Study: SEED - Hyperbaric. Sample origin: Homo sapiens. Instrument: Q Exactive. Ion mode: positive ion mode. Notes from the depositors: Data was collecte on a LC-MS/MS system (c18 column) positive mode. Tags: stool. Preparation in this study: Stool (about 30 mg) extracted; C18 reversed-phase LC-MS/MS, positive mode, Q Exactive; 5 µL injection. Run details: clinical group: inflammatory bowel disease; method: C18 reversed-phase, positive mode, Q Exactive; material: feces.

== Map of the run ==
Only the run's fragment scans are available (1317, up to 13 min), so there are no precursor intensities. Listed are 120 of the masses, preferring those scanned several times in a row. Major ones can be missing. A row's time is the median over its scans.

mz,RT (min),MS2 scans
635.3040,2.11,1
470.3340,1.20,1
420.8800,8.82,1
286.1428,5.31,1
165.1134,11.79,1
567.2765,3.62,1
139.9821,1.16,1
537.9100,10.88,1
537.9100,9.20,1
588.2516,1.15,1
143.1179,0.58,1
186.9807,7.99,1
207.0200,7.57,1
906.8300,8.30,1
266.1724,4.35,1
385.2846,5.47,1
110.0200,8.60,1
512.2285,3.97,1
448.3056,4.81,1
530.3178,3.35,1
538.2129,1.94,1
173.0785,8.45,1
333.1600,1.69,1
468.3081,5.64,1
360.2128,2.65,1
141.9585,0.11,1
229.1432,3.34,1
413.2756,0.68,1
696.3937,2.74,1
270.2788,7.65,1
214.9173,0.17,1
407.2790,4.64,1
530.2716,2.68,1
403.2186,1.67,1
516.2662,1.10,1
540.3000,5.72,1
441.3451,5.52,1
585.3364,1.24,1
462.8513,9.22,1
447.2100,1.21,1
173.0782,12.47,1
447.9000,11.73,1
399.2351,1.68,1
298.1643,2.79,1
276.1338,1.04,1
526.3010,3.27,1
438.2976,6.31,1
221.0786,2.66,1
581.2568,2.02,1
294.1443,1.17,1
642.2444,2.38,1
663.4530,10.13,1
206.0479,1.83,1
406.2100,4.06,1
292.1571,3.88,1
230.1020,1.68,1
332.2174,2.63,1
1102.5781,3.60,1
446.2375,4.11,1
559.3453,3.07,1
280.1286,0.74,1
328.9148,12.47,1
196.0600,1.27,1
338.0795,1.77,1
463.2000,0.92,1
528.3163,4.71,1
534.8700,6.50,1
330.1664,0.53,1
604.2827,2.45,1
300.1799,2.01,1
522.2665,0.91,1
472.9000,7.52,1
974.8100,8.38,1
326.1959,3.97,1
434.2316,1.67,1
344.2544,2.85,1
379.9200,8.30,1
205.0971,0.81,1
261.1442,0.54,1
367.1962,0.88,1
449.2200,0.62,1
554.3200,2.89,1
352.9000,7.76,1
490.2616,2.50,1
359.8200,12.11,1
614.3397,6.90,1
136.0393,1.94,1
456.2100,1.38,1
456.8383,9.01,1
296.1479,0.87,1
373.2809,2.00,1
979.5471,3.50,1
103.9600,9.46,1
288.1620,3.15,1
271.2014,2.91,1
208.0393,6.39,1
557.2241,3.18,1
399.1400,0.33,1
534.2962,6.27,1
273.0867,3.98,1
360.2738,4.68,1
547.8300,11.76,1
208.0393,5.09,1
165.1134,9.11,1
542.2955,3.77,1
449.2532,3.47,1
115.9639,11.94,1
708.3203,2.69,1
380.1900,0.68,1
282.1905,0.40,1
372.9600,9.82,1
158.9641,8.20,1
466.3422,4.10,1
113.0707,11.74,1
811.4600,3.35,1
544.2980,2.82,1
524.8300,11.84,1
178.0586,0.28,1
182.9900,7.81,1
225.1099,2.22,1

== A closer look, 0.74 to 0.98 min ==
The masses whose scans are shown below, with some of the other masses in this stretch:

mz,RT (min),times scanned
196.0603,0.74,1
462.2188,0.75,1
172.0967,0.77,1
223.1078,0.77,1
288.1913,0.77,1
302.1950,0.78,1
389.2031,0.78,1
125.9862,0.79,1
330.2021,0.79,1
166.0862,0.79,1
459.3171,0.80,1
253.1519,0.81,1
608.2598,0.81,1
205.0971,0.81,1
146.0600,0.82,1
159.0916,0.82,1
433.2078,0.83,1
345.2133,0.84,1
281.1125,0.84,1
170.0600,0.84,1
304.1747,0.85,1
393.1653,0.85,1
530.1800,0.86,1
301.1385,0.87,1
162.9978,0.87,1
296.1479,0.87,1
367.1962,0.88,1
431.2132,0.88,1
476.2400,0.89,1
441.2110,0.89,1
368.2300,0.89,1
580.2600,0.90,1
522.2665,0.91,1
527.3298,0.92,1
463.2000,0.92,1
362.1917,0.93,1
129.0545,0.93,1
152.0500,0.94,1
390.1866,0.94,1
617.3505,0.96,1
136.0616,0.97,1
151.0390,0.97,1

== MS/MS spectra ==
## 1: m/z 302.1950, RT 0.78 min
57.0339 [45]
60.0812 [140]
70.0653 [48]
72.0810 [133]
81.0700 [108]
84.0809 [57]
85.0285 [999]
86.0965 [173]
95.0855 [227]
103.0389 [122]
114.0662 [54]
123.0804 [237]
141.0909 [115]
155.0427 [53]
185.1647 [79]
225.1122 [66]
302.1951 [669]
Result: [M+H]+ of CAR 8:1;O, C15H27NO5 (rule-based lipid annotation).
Annotated peaks: m/z 57.0339 C3H5O+; m/z 60.0812 C3H10N+; m/z 70.0653 C4H8N+; m/z 72.0810 C4H10N+; m/z 81.0700 C6H9+; m/z 84.0809 C5H10N+; m/z 85.0285 C4H5O2+; m/z 86.0965 C5H12N+; m/z 95.0855 C7H11+; m/z 103.0389 C4H7O3+; m/z 123.0804 C8H11O+; m/z 141.0909 C8H13O2+; m/z 225.1122 C12H17O4+; m/z 302.1951 C15H28NO5+ precursor

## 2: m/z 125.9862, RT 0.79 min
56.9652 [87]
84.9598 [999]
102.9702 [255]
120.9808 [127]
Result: Likely calcium adduct ion: CaC3H4NO2+.

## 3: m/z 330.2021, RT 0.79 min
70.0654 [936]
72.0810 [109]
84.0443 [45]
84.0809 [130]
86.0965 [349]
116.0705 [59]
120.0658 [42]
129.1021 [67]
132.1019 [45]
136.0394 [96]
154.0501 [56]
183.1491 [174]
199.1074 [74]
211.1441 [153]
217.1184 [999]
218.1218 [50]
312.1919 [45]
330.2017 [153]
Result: [M+H]+ of C15H27N3O5; a weak lead is Ile-Pro-Thr, CCC(C)C(N)C(=O)N1CCCC1C(=O)NC(C(=O)O)C(C)O or something close to it. Class: Carboxylic acids and derivatives.
Annotated peaks: m/z 70.0654 C4H8N+; m/z 72.0810 C4H10N+; m/z 84.0443 C4H6NO+; m/z 84.0809 C5H10N+; m/z 86.0965 C5H12N+; m/z 116.0705 C5H10NO2+; m/z 120.0658 C4H10NO3+; m/z 129.1021 C6H13N2O+; m/z 132.1019 C6H14NO2+; m/z 136.0394 C7H6NO2+; m/z 154.0501 C7H8NO3+; m/z 183.1491 C10H19N2O+; m/z 199.1074 C9H15N2O3+; m/z 211.1441 C11H19N2O2+; m/z 217.1184 C9H17N2O4+; m/z 312.1919 C15H26N3O4+; m/z 330.2017 C15H28N3O5+ precursor

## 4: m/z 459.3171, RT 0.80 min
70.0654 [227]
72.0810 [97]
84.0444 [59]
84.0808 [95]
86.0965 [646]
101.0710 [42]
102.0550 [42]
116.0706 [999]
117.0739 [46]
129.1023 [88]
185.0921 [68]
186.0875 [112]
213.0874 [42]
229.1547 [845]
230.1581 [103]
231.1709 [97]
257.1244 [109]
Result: Ion formula probably C22H43N4O6+. The call may need more than this one scan.
Annotated peaks: m/z 70.0654 C4H8N+; m/z 72.0810 C4H10N+; m/z 84.0444 C4H6NO+; m/z 84.0808 C5H10N+; m/z 86.0965 C5H12N+; m/z 101.0710 C4H9N2O+; m/z 102.0550 C4H8NO2+; m/z 116.0706 C5H10NO2+; m/z 129.1023 C6H13N2O+; m/z 185.0921 C8H13N2O3+; m/z 186.0875 C7H12N3O3+; m/z 213.0874 C9H13N2O4+; m/z 229.1547 C11H21N2O3+; m/z 231.1709 C11H23N2O3+; m/z 257.1244 C10H17N4O4+

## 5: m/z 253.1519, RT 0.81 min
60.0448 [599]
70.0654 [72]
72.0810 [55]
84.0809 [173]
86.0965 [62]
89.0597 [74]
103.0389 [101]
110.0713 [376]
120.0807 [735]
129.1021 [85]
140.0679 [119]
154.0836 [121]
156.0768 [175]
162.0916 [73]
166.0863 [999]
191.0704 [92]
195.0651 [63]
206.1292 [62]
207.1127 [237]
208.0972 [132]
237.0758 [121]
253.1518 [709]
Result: Ion formula probably C11H22N2NaO3+. Class: Carboxylic acids and derivatives.
Annotated peaks: m/z 60.0448 C2H6NO+; m/z 70.0654 C4H8N+; m/z 72.0810 C4H10N+; m/z 84.0809 C5H10N+; m/z 86.0965 C5H12N+; m/z 103.0389 C4H7O3+; m/z 120.0807 C8H10N+; m/z 129.1021 C6H13N2O+; m/z 140.0679 C5H11NNaO2+; m/z 154.0836 C6H13NNaO2+; m/z 162.0916 C10H12NO+; m/z 166.0863 C9H12NO2+; m/z 253.1518 C11H22N2NaO3+ precursor

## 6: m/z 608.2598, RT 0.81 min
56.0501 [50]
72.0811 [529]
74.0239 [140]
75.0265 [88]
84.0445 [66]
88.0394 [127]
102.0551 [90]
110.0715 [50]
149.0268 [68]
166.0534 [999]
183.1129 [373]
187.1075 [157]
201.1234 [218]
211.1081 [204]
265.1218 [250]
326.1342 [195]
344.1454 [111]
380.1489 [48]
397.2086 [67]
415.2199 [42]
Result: Low-mass fragments fit 102.0551 C4H8NO2+, 88.0394 C3H6NO2+, 84.0445 C4H6NO+, 74.0239 C2H4NO2+, 72.0811 C4H10N+. Formula: undetermined. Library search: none.

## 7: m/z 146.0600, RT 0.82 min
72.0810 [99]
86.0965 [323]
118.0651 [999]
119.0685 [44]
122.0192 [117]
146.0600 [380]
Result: The ion is C9H8NO+. A better scan would help confirm this.
Annotated peaks: m/z 118.0651 C8H8N+; m/z 146.0600 C9H8NO+ precursor

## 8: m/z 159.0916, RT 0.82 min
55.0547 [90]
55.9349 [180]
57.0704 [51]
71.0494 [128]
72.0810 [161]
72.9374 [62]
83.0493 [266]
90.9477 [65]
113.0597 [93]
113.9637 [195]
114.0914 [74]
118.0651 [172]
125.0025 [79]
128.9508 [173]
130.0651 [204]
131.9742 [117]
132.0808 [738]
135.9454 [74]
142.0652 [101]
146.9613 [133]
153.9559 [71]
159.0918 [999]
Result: The ion is C10H11N2+.

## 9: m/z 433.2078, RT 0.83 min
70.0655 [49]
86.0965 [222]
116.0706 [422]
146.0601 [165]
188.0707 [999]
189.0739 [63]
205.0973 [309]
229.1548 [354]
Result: [M+H]+ of C21H28N4O6; a weak lead is CCC(C)C(N)C(=O)NC(CC(=O)O)C(=O)NC(Cc1c[nH]c2ccccc12)C(=O)O or something close to it.
Annotated peaks: m/z 70.0655 C4H8N+; m/z 86.0965 C5H12N+; m/z 116.0706 C5H10NO2+; m/z 146.0601 C9H8NO+; m/z 188.0707 C11H10NO2+; m/z 205.0973 C11H13N2O2+; m/z 229.1548 C11H21N2O3+

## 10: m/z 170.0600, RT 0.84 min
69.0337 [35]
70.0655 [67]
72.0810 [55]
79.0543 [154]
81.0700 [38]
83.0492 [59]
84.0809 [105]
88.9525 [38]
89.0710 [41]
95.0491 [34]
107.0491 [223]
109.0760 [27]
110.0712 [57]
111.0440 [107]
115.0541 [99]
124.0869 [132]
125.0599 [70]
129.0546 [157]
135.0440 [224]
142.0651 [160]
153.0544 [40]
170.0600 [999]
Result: Ion formula probably C11H8NO+.

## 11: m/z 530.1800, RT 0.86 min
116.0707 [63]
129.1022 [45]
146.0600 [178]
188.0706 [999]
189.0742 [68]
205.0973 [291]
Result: Low-mass fragments fit 116.0707 C5H10NO2+. Tentative formulas, best first: C22H32N3O10S+ 0.15. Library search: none.

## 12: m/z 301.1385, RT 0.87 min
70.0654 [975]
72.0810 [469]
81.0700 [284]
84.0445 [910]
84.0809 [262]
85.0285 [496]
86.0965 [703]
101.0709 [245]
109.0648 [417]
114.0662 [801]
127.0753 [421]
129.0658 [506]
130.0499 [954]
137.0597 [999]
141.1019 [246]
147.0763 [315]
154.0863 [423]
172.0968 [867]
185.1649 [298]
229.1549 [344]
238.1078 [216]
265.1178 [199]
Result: C13H21N2O6+; most likely C13H20N2O6 as [M+H]+. No structure assigned.
Annotated peaks: m/z 70.0654 C4H8N+; m/z 72.0810 C4H10N+; m/z 81.0700 C6H9+; m/z 84.0445 C4H6NO+; m/z 84.0809 C5H10N+; m/z 85.0285 C4H5O2+; m/z 86.0965 C5H12N+; m/z 101.0709 C4H9N2O+; m/z 109.0648 C7H9O+; m/z 127.0753 C7H11O2+; m/z 129.0658 C5H9N2O2+; m/z 130.0499 C5H8NO3+; m/z 137.0597 C8H9O2+; m/z 141.1019 C7H13N2O+; m/z 147.0763 C5H11N2O3+; m/z 154.0863 C8H12NO2+; m/z 172.0968 C8H14NO3+; m/z 185.1649 C10H21N2O+; m/z 229.1549 C11H21N2O3+; m/z 238.1078 C12H16NO4+; m/z 265.1178 C13H17N2O4+

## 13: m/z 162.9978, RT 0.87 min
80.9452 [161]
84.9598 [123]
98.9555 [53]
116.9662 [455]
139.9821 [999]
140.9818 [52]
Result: Likely inorganic or metal-containing ion.

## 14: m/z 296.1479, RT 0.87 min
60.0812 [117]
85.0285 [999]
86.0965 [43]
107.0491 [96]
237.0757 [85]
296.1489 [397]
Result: The ion is C15H22NO5+. Class: Fatty Acyls.
Annotated peaks: m/z 60.0812 C3H10N+; m/z 85.0285 C4H5O2+; m/z 86.0965 C5H12N+; m/z 107.0491 C7H7O+; m/z 237.0757 C12H13O5+; m/z 296.1489 C15H22NO5+ precursor
Candidates for C15H21NO5 [M+H]+, with the chance of each: 0.28 4-hydroxyphenylacetoylcarnitine, C[N+](C)(C)CC(CC(=O)[O-])OC(=O)Cc1ccc(O)cc1; 0.03 C[N+](C)(C)CC(CC(=O)[O-])OC(=O)Cc1cccc(O)c1 (in silico); 0.69 something else

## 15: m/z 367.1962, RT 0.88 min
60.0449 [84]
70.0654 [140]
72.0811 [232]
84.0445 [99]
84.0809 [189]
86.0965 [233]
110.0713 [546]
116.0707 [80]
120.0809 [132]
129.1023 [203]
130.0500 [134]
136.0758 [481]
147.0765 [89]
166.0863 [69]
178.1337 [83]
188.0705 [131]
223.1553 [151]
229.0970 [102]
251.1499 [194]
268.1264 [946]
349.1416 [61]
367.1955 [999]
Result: Low-mass fragments fit 147.0765 C5H11N2O3+, 136.0758 C8H10NO+, 130.0500 C5H8NO3+, 129.1023 C6H13N2O+, 120.0809 C8H10N+, 116.0707 C5H10NO2+, 110.0713 C5H8N3+, 86.0965 C5H12N+, 84.0809 C5H10N+, 84.0445 C4H6NO+, 72.0811 C4H10N+, 70.0654 C4H8N+, 60.0449 C2H6NO+. Commonly read as 136.0758 (tyrosine immonium), 110.0713 (histidine immonium), 86.0965 (leucine or isoleucine immonium), though other structures fit. Formula: undetermined. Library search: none.

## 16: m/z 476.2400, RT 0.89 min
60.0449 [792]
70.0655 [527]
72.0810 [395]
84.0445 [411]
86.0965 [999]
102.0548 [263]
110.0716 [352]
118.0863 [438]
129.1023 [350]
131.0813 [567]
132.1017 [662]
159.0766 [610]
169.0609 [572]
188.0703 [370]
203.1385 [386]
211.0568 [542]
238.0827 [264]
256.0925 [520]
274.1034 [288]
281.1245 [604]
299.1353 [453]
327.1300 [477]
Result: Low-mass fragments fit 169.0609 C7H9N2O3+, 159.0766 C6H11N2O3+, 132.1017 C6H14NO2+, 131.0813 C5H11N2O2+, 129.1023 C6H13N2O+, 118.0863 C5H12NO2+, 102.0548 C4H8NO2+, 86.0965 C5H12N+, 84.0445 C4H6NO+, 72.0810 C4H10N+, 70.0655 C4H8N+, 60.0449 C2H6NO+. Commonly read as 86.0965 (leucine or isoleucine immonium), 84.0445 (glutamate or glutamine fragment), 70.0655 (proline immonium), though other structures fit. Tentative formulas, best first: C24H34N3O7+ 0.14. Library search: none.

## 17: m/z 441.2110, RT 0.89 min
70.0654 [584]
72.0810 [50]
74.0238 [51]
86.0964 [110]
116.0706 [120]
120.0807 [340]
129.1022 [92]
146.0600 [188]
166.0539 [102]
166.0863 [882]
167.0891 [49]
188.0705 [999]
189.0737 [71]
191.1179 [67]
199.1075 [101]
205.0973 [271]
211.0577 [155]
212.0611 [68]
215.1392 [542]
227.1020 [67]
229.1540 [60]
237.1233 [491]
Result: Low-mass fragments fit 129.1022 C6H13N2O+, 120.0807 C8H10N+, 116.0706 C5H10NO2+, 86.0964 C5H12N+, 74.0238 C2H4NO2+, 70.0654 C4H8N+. Commonly read as 120.0807 (phenylalanine immonium), 70.0654 (proline immonium), though other structures fit. Formula: undetermined. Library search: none.

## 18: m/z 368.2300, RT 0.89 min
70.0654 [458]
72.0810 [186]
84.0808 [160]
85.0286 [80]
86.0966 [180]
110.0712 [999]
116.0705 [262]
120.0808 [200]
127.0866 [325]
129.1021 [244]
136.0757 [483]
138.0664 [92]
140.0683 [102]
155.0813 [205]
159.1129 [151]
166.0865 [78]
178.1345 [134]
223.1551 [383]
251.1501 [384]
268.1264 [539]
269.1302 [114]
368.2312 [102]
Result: Low-mass fragments fit 166.0865 C9H12NO2+, 159.1129 C7H15N2O2+, 155.0813 C7H11N2O2+, 138.0664 C6H8N3O+, 136.0757 C8H10NO+, 129.1021 C6H13N2O+, 127.0866 C6H11N2O+, 120.0808 C8H10N+, 116.0705 C5H10NO2+, 110.0712 C5H8N3+, 86.0966 C5H12N+, 85.0286 C4H5O2+, 84.0808 C5H10N+, 72.0810 C4H10N+, 70.0654 C4H8N+. Commonly read as 136.0757 (tyrosine immonium), 120.0808 (phenylalanine immonium), 110.0712 (histidine immonium), though other structures fit. Formula: undetermined. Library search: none.

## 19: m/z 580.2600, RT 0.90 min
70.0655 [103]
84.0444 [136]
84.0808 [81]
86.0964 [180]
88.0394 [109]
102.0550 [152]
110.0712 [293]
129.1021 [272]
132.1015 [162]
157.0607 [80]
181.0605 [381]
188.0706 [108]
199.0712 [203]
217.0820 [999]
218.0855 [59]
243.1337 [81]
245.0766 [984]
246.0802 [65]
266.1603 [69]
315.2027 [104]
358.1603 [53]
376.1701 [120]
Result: Low-mass fragments fit 157.0607 C6H9N2O3+, 129.1021 C6H13N2O+, 110.0712 C5H8N3+, 102.0550 C4H8NO2+, 88.0394 C3H6NO2+, 86.0964 C5H12N+, 84.0808 C5H10N+, 84.0444 C4H6NO+, 70.0655 C4H8N+. Commonly read as 110.0712 (histidine immonium), 86.0964 (leucine or isoleucine immonium), though other structures fit. Formula: undetermined. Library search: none.

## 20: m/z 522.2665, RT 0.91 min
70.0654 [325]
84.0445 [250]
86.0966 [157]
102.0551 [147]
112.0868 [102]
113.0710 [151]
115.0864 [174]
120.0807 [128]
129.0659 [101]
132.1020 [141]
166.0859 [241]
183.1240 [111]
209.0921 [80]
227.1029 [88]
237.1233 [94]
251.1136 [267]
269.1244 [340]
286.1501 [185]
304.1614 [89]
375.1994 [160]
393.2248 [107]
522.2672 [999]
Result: Ion formula probably C23H36N7O7+.
Annotated peaks: m/z 70.0654 C4H8N+; m/z 84.0445 C4H6NO+; m/z 86.0966 C5H12N+; m/z 102.0551 C4H8NO2+; m/z 112.0868 C5H10N3+; m/z 113.0710 C5H9N2O+; m/z 115.0864 C5H11N2O+; m/z 120.0807 C8H10N+; m/z 129.0659 C5H9N2O2+; m/z 132.1020 C6H14NO2+; m/z 166.0859 C9H12NO2+; m/z 183.1240 C8H15N4O+; m/z 209.0921 C10H13N2O3+; m/z 227.1029 C10H15N2O4+; m/z 237.1233 C12H17N2O3+; m/z 251.1136 C11H15N4O3+; m/z 269.1244 C11H17N4O4+; m/z 286.1501 C11H20N5O4+; m/z 304.1614 C11H22N5O5+; m/z 375.1994 C14H27N6O6+; m/z 393.2248 C18H29N6O4+; m/z 522.2672 C23H36N7O7+ precursor

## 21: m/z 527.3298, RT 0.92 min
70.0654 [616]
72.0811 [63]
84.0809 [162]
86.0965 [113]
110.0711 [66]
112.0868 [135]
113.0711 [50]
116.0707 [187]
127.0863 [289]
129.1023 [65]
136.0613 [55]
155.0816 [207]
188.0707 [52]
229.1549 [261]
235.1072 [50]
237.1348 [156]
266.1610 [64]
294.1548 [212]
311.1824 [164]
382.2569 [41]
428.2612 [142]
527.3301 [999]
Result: Ion formula probably C23H43N8O6+.
Annotated peaks: m/z 70.0654 C4H8N+; m/z 72.0811 C4H10N+; m/z 84.0809 C5H10N+; m/z 86.0965 C5H12N+; m/z 110.0711 C5H8N3+; m/z 112.0868 C5H10N3+; m/z 113.0711 C5H9N2O+; m/z 116.0707 C5H10NO2+; m/z 127.0863 C6H11N2O+; m/z 129.1023 C6H13N2O+; m/z 155.0816 C7H11N2O2+; m/z 188.0707 C11H10NO2+; m/z 229.1549 C11H21N2O3+; m/z 235.1072 C12H15N2O3+; m/z 237.1348 C11H17N4O2+; m/z 266.1610 C12H20N5O2+; m/z 294.1548 C11H18N8O2+•; m/z 311.1824 C13H23N6O3+; m/z 382.2569 C17H32N7O3+; m/z 428.2612 C18H34N7O5+; m/z 527.3301 C23H43N8O6+ precursor

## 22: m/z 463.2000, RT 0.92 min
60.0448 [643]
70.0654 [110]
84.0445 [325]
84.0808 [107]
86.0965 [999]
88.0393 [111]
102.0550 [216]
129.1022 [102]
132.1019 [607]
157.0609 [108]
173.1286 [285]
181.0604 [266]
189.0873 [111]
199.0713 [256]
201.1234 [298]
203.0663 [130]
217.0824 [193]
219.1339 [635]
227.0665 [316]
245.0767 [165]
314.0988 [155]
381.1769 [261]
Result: Low-mass fragments fit 173.1286 C8H17N2O2+, 157.0609 C6H9N2O3+, 132.1019 C6H14NO2+, 129.1022 C6H13N2O+, 102.0550 C4H8NO2+, 88.0393 C3H6NO2+, 86.0965 C5H12N+, 84.0808 C5H10N+, 84.0445 C4H6NO+, 70.0654 C4H8N+, 60.0448 C2H6NO+. Commonly read as 86.0965 (leucine or isoleucine immonium), 84.0445 (glutamate or glutamine fragment), though other structures fit. Formula: undetermined. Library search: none.

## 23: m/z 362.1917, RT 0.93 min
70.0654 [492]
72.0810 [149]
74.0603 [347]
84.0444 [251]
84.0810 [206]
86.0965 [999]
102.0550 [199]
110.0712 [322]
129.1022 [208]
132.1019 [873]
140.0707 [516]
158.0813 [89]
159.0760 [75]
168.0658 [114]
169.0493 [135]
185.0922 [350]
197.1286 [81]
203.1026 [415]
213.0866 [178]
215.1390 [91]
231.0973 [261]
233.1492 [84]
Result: C15H28N3O7+; most likely C15H27N3O7 as [M+H]+. No structure assigned. Class: Polypeptides.
Annotated peaks: m/z 70.0654 C4H8N+; m/z 72.0810 C4H10N+; m/z 74.0603 C3H8NO+; m/z 84.0444 C4H6NO+; m/z 84.0810 C5H10N+; m/z 86.0965 C5H12N+; m/z 102.0550 C4H8NO2+; m/z 110.0712 C5H8N3+; m/z 129.1022 C6H13N2O+; m/z 132.1019 C6H14NO2+; m/z 140.0707 C7H10NO2+; m/z 158.0813 C7H12NO3+; m/z 159.0760 C6H11N2O3+; m/z 168.0658 C8H10NO3+; m/z 169.0493 C8H9O4+; m/z 185.0922 C8H13N2O3+; m/z 197.1286 C10H17N2O2+; m/z 203.1026 C8H15N2O4+; m/z 213.0866 C9H13N2O4+; m/z 215.1390 C10H19N2O3+; m/z 231.0973 C9H15N2O5+; m/z 233.1492 C10H21N2O4+
Candidates for C15H27N3O7 [M+H]+, with the chance of each: 0.25 Thr-Glu-Leu, CC(C)CC(NC(=O)C(CCC(=O)O)NC(=O)C(N)C(C)O)C(=O)O; 0.09 Thr-Glu-Ile, CCC(C)C(NC(=O)C(CCC(=O)O)NC(=O)C(N)C(C)O)C(=O)O; 0.66 something else

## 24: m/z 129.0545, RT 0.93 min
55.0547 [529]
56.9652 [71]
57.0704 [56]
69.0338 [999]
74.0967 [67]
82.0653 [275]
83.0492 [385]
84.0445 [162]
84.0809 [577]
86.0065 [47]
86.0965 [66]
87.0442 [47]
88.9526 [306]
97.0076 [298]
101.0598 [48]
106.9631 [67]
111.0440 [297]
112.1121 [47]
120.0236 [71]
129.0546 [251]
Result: Losses from the precursor: H2O to 111.0440, CH2O2 to 83.0492, C2H4O2 to 69.0338, C2H2O3 to 55.0547. Low-mass fragments fit 111.0440 C6H7O2+, 84.0445 C4H6NO+, 83.0492 C5H7O+, 69.0338 C4H5O+, 57.0704 C4H9+, 55.0547 C4H7+. Commonly read as 84.0445 (glutamate or glutamine fragment), though other structures fit. Formula: undetermined. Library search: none.

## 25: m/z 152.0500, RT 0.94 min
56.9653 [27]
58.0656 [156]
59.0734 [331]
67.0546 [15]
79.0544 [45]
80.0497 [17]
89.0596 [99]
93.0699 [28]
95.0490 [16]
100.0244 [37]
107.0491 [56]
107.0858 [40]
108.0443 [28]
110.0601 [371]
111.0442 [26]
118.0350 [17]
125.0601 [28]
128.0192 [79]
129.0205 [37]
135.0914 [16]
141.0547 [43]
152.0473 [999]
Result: Low-mass fragments fit 89.0596 C4H9O2+, 58.0656 C3H8N+. Commonly read as 89.0596 (polyethylene glycol unit), though other structures fit. Formula: undetermined. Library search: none.

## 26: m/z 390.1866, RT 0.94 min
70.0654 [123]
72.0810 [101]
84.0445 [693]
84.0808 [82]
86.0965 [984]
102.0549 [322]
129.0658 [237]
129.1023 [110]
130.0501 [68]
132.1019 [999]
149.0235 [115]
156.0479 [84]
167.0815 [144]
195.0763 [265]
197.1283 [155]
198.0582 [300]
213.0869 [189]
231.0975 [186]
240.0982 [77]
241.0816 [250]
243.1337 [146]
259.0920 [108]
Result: [M+H]+ of C16H27N3O8; a weak lead is Glu-Glu-Leu, CC(C)CC(NC(=O)C(CCC(=O)O)NC(=O)C(N)CCC(=O)O)C(=O)O or something close to it. Class: Polypeptides.
Annotated peaks: m/z 70.0654 C4H8N+; m/z 72.0810 C4H10N+; m/z 84.0445 C4H6NO+; m/z 84.0808 C5H10N+; m/z 86.0965 C5H12N+; m/z 102.0549 C4H8NO2+; m/z 129.0658 C5H9N2O2+; m/z 129.1023 C6H13N2O+; m/z 130.0501 C5H8NO3+; m/z 132.1019 C6H14NO2+; m/z 149.0235 C8H5O3+; m/z 167.0815 C8H11N2O2+; m/z 195.0763 C9H11N2O3+; m/z 197.1283 C10H17N2O2+; m/z 213.0869 C9H13N2O4+; m/z 231.0975 C9H15N2O5+; m/z 240.0982 C10H14N3O4+; m/z 241.0816 C10H13N2O5+; m/z 243.1337 C11H19N2O4+; m/z 259.0920 C10H15N2O6+
Candidates for C16H27N3O8 [M+H]+, with the chance of each: 0.34 Glu-Glu-Leu, CC(C)CC(NC(=O)C(CCC(=O)O)NC(=O)C(N)CCC(=O)O)C(=O)O; 0.10 Glu-Glu-Ile, CCC(C)C(NC(=O)C(CCC(=O)O)NC(=O)C(N)CCC(=O)O)C(=O)O; 0.56 something else

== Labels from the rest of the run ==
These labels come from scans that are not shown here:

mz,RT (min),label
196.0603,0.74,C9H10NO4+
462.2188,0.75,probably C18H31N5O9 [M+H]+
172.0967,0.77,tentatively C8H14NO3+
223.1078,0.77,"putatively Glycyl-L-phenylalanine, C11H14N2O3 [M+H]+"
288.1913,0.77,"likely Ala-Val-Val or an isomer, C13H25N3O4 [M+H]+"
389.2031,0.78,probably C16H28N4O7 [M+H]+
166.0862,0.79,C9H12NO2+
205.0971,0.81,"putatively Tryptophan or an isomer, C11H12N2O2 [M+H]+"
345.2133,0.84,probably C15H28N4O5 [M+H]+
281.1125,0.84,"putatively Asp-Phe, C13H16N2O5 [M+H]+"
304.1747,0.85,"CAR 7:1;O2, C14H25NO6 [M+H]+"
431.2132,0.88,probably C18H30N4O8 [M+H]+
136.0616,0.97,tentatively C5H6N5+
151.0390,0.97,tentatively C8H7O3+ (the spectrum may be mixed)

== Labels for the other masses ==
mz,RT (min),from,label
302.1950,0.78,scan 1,"CAR 8:1;O, C15H27NO5 [M+H]+"
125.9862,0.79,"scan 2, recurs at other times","probably a calcium adduct ion (perhaps background, or a peak's tail)"
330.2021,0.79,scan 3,"tentatively Ile-Pro-Thr or an isomer, C15H27N3O5 [M+H]+"
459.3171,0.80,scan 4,tentatively C22H43N4O6+
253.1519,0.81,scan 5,tentatively C11H22N2NaO3+
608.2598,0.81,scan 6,no label
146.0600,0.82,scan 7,probably C9H8NO+
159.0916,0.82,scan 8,probably C10H11N2+
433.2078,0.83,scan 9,"tentatively CCC(C)C(N)C(=O)NC(CC(=O)O)C(=O)NC(Cc1c[nH]c2ccccc12)C(=O)O or an isomer, C21H28N4O6 [M+H]+"
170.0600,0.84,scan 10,tentatively C11H8NO+
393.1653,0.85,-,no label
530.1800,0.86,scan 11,no label
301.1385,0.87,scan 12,probably C13H20N2O6 [M+H]+
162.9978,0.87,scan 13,probably an inorganic or metal-containing ion
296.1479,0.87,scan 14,C15H22NO5+
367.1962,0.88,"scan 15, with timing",probably [M+Na]+ of the molecule that gives 345.2133 (C15H28N4O5)
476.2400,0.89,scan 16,no label
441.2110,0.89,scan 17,no label
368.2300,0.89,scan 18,no label
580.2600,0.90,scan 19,no label
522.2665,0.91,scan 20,tentatively C23H36N7O7+
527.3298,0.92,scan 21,tentatively C23H43N8O6+
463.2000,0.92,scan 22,no label
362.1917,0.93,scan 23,probably C15H27N3O7 [M+H]+
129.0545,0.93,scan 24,no label
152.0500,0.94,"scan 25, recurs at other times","no label (perhaps background, or a peak's tail)"
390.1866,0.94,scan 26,"tentatively Glu-Glu-Leu or an isomer, C16H27N3O8 [M+H]+"
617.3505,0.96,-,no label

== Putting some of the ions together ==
- At 0.84 min, 2 masses probably come from one molecule, C15H28N4O5: 345.2133 [M+H]+ and 367.1962 [M+Na]+.